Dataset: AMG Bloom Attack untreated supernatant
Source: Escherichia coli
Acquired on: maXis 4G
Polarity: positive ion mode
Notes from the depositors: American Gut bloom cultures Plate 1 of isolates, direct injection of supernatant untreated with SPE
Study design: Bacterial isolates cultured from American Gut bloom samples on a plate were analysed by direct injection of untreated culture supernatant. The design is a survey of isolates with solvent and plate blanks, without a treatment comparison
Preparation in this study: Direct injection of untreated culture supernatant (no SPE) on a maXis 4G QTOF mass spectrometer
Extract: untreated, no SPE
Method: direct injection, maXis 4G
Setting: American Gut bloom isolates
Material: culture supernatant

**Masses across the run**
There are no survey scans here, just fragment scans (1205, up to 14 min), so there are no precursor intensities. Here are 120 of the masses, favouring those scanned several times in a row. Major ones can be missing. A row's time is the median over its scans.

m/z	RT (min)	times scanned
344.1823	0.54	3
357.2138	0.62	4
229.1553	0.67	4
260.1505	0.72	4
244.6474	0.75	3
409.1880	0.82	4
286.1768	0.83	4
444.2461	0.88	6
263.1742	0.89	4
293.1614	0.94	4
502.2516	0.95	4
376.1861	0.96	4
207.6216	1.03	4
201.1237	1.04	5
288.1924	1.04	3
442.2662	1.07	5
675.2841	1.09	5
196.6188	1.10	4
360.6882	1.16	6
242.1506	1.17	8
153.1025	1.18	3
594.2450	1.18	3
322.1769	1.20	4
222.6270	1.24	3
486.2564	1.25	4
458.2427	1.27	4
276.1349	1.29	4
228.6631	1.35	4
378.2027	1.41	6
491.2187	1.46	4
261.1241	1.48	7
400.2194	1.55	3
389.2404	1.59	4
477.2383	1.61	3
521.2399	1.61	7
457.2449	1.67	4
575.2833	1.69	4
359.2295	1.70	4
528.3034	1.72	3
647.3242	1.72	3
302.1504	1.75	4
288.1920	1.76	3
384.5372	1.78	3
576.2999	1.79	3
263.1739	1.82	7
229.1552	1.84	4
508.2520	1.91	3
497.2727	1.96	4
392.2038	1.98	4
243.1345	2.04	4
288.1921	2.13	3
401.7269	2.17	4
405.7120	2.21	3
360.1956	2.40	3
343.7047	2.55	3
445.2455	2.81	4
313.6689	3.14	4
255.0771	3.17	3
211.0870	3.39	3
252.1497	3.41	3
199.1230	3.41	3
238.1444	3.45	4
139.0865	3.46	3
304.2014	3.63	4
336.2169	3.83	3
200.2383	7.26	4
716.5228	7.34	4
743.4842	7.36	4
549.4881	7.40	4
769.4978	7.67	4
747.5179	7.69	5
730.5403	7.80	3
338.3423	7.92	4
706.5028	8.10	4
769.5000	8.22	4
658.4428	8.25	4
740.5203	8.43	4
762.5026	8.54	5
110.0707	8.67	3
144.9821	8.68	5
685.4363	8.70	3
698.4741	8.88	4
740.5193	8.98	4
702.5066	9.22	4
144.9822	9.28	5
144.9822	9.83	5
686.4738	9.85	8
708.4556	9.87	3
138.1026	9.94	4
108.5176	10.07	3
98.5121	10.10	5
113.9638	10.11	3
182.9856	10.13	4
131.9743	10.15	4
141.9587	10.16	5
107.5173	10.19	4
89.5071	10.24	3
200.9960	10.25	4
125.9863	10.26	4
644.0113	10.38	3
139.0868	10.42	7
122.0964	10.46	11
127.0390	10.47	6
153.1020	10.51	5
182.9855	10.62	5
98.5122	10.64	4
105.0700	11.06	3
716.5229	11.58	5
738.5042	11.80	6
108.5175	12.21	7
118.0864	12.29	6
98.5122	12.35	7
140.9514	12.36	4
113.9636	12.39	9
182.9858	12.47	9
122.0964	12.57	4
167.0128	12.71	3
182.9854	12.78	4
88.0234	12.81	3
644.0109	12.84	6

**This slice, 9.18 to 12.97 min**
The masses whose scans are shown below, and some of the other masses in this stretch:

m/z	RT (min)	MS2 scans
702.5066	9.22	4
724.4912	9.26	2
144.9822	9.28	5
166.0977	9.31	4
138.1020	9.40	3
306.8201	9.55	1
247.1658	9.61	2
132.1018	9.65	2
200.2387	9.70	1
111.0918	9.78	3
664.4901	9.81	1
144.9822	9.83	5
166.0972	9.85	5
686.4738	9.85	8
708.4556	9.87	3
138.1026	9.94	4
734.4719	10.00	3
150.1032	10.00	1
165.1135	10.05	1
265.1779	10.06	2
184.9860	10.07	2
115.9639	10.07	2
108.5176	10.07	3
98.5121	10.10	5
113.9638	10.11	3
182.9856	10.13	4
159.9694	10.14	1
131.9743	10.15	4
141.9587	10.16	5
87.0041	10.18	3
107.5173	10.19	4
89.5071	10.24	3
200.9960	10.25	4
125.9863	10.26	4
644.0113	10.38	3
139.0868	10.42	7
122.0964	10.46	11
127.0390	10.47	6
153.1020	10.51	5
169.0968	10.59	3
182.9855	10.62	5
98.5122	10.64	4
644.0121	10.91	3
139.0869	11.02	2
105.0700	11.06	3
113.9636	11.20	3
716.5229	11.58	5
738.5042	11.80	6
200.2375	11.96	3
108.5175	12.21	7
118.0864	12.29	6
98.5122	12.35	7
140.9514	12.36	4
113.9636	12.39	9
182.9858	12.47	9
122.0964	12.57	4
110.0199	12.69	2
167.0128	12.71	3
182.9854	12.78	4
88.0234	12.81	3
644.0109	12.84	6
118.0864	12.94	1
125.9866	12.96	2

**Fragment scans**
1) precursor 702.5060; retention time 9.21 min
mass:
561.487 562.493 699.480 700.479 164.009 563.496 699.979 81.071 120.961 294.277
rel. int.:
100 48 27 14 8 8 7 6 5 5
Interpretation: Level 3: PE 33:2 | C38H72NO8P | [M+H]+.
Peak assignments:
  562.493 C32H69NO4P+
  561.487 C36H65O4+
  81.071 C6H9+

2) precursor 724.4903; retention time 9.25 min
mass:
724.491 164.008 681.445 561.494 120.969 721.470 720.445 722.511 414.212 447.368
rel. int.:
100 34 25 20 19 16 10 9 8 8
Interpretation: Appears at about the same time as scan 1, and the two masses fit one molecule, C38H72NO8P, as [M+H]+ there and [M+Na]+ here. So this ion is probably C38H72NNaO8P+.

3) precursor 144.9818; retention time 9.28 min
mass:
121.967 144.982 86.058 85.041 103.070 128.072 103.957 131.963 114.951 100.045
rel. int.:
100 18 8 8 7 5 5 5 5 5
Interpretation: Likely inorganic or metal-containing ion. (p = 0.80)

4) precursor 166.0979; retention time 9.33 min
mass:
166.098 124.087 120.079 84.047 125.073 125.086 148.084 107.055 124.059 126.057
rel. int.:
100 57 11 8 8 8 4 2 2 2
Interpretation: Likely formula C8H11N3O ([M+H]+, ion C8H12N3O+). A better scan would help confirm this. (p = 0.80).
Peak assignments:
  166.098 C8H12N3O+ (precursor)
  124.087 C6H10N3+ (C2H2O lost)
Candidates for C8H11N3O [M+H]+, with the chance of each:
  N-(2,5-dimethylpyrimidin-4-yl)acetamide, CC(=O)Nc1nc(C)ncc1C (in silico): 7%
  CC(=O)Nc1cnc(C)nc1C (in silico): 3%
  CC(=O)Nc1nc(C)cnc1C (in silico): 3%
  something else: 87%

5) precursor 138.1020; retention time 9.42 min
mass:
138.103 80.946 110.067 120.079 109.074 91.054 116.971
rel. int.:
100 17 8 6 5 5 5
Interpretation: Best ion formula, uncertain: C7H12N3+. A better scan would help confirm this.

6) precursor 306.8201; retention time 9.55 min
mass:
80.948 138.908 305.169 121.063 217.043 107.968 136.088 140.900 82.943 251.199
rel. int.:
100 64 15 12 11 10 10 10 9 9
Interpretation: Likely inorganic or metal-containing ion. A better scan would help confirm this. (p = 0.78)

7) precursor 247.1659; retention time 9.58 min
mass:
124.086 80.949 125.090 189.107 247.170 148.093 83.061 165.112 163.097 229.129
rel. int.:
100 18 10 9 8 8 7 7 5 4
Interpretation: Ion formula C12H19N6+; adduct and structure open. A better scan would help confirm this. (p = 0.91).
Peak assignments:
  247.170 C12H19N6+ (precursor)
  124.086 C6H10N3+
  83.061 C4H7N2+

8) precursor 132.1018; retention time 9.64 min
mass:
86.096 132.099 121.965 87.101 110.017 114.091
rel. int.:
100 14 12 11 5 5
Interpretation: Likely formula C6H13NO2 ([M+H]+, ion C6H14NO2+). (p = 0.81). Likely class: Carboxylic acids and derivatives.
Peak assignments:
  114.091 C6H12NO+ (H2O lost)
  86.096 C5H12N+ (CH2O2 lost)
Candidates for C6H13NO2 [M+H]+, with the chance of each:
  Isoleucine, CCC(C)C(N)C(=O)O: 16%
  Leucine, CC(C)CC(N)C(=O)O: 5%
  something else: 79%

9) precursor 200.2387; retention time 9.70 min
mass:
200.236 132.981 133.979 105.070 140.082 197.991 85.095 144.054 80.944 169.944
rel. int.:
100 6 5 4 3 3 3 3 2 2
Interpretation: Ion formula C13H30N+; adduct and structure open. A better scan would help confirm this.

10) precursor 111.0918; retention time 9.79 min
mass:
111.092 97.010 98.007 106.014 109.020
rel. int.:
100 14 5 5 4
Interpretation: Best ion formula, uncertain: C6H11N2+. A better scan would help confirm this.

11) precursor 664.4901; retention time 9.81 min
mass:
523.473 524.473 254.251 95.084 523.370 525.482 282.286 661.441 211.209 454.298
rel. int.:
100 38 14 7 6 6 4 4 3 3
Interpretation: Level 3: PE 30:0 | C35H70NO8P | [M+H]+.
Peak assignments:
  523.473 C33H63O4+

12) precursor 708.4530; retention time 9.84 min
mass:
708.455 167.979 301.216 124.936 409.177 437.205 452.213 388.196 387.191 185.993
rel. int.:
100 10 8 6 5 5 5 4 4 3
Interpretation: Elutes with scan 11, and the two masses fit one molecule, C35H70NO8P, as [M+H]+ there and [M+2Na-H]+ here. From this scan alone: No confident formula. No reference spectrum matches.

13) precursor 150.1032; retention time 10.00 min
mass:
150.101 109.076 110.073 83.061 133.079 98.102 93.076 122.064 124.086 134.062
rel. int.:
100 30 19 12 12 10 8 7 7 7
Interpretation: Fragments with one fitting formula: 109.076 C6H9N2+, 83.061 C4H7N2+. No confident formula. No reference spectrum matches.

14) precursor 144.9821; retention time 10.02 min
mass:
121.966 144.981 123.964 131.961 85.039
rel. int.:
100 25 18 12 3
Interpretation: Likely inorganic or metal-containing ion. (p = 0.80)

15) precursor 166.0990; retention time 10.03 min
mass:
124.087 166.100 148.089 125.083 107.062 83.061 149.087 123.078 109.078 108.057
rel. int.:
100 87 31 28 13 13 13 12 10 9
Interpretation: Precursor loses H2O to 148.089, C2H2O to 124.087. Fragments with one fitting formula: 83.061 C4H7N2+. No confident formula. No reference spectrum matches.

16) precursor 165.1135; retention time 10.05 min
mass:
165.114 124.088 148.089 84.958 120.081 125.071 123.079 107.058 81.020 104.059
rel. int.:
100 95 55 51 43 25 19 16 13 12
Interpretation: Best ion formula, uncertain: C8H13N4+.

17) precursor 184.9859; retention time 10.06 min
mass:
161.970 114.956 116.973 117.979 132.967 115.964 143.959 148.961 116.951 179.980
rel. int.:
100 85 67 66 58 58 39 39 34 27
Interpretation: Likely inorganic or metal-containing ion. (p = 0.80)

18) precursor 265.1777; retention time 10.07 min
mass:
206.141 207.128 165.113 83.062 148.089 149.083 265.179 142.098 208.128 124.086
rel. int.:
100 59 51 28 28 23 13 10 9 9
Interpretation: Fragments with one fitting formula: 124.086 C6H10N3+. No confident formula. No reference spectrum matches.

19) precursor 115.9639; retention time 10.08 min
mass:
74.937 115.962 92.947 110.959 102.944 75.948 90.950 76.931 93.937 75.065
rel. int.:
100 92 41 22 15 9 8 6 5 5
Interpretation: Likely inorganic or metal-containing ion. (p = 0.80)

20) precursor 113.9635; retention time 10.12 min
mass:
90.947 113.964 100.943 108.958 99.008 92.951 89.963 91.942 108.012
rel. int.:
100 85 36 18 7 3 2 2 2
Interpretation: Likely inorganic or metal-containing ion. (p = 0.80)

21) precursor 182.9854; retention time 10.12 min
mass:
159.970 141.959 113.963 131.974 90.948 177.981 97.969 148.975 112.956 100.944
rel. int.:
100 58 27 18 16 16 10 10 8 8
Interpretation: Likely inorganic or metal-containing ion. (p = 0.80)

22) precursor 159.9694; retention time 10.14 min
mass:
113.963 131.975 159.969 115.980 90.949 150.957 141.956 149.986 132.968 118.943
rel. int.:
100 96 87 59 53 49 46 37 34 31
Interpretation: Best ion formula, uncertain: C4H2NO4S+. A better scan would help confirm this. Much of the strong signal is not assigned to this ion.

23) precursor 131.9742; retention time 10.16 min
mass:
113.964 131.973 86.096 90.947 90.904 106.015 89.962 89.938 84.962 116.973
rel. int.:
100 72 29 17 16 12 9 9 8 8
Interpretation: Likely inorganic or metal-containing ion. (p = 0.80)

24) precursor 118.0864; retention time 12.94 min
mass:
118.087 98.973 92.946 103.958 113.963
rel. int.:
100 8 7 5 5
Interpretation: Ion formula C5H12NO2+; adduct and structure open.

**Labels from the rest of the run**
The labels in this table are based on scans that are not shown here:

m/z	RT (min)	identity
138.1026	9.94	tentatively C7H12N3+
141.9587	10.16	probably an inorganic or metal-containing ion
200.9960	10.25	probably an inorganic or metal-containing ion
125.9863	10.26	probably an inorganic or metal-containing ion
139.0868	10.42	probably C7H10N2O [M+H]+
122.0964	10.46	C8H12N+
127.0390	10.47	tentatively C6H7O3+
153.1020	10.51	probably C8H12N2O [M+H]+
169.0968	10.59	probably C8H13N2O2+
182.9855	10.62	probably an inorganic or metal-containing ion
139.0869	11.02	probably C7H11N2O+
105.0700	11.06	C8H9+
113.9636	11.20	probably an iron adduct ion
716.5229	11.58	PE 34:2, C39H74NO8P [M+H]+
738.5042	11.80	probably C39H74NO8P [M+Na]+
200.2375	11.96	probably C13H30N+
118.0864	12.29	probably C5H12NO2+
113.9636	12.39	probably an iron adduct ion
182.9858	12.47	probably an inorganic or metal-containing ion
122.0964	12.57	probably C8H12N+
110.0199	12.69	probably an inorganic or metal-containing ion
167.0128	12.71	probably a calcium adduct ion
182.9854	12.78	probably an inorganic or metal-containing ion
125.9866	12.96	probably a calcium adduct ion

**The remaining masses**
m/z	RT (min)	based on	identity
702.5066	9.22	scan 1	PE 33:2, C38H72NO8P [M+H]+
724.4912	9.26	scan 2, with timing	probably [M+Na]+ of the molecule that gives 702.5066 (PE 33:2)
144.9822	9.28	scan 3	probably an inorganic or metal-containing ion
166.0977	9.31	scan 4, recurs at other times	probably C8H11N3O [M+H]+ (perhaps background, or a peak's tail)
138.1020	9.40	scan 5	tentatively C7H12N3+
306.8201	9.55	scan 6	probably an inorganic or metal-containing ion
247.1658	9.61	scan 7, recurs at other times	probably C12H19N6+ (perhaps background, or a peak's tail)
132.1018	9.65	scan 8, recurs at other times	probably C6H13NO2 [M+H]+ (perhaps background, or a peak's tail)
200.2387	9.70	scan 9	probably C13H30N+
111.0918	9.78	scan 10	tentatively C6H11N2+
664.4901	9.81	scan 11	PE 30:0, C35H70NO8P [M+H]+
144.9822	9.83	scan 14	probably an inorganic or metal-containing ion
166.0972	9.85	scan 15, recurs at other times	unknown (perhaps background, or a peak's tail)
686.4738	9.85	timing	probably [M+Na]+ of the molecule that gives 664.4901 (PE 30:0)
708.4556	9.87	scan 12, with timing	probably [M+2Na-H]+ of the molecule that gives 664.4901 (PE 30:0)
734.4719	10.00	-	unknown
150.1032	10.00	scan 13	unknown
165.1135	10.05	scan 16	tentatively C8H13N4+
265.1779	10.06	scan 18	unknown
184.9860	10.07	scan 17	probably an inorganic or metal-containing ion
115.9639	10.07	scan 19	probably an inorganic or metal-containing ion
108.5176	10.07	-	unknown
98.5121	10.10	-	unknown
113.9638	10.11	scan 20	probably an inorganic or metal-containing ion
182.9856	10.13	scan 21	probably an inorganic or metal-containing ion
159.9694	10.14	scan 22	tentatively C4H2NO4S+ (the spectrum may be mixed)
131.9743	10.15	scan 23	probably an inorganic or metal-containing ion
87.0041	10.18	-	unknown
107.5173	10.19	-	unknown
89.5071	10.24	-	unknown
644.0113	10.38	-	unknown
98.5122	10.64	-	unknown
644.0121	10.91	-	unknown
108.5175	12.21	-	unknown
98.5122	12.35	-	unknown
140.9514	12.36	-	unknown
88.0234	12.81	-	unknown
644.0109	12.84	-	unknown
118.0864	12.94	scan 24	probably C5H12NO2+

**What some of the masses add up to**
- At 9.22 min, 2 masses probably come from one molecule, PE 33:2 (C38H72NO8P): 702.5066 [M+H]+ and 724.4912 [M+Na]+.
- At 9.81 min, 3 masses probably come from one molecule, PE 30:0 (C35H70NO8P): 664.4901 [M+H]+, 686.4738 [M+Na]+ and 708.4556 [M+2Na-H]+.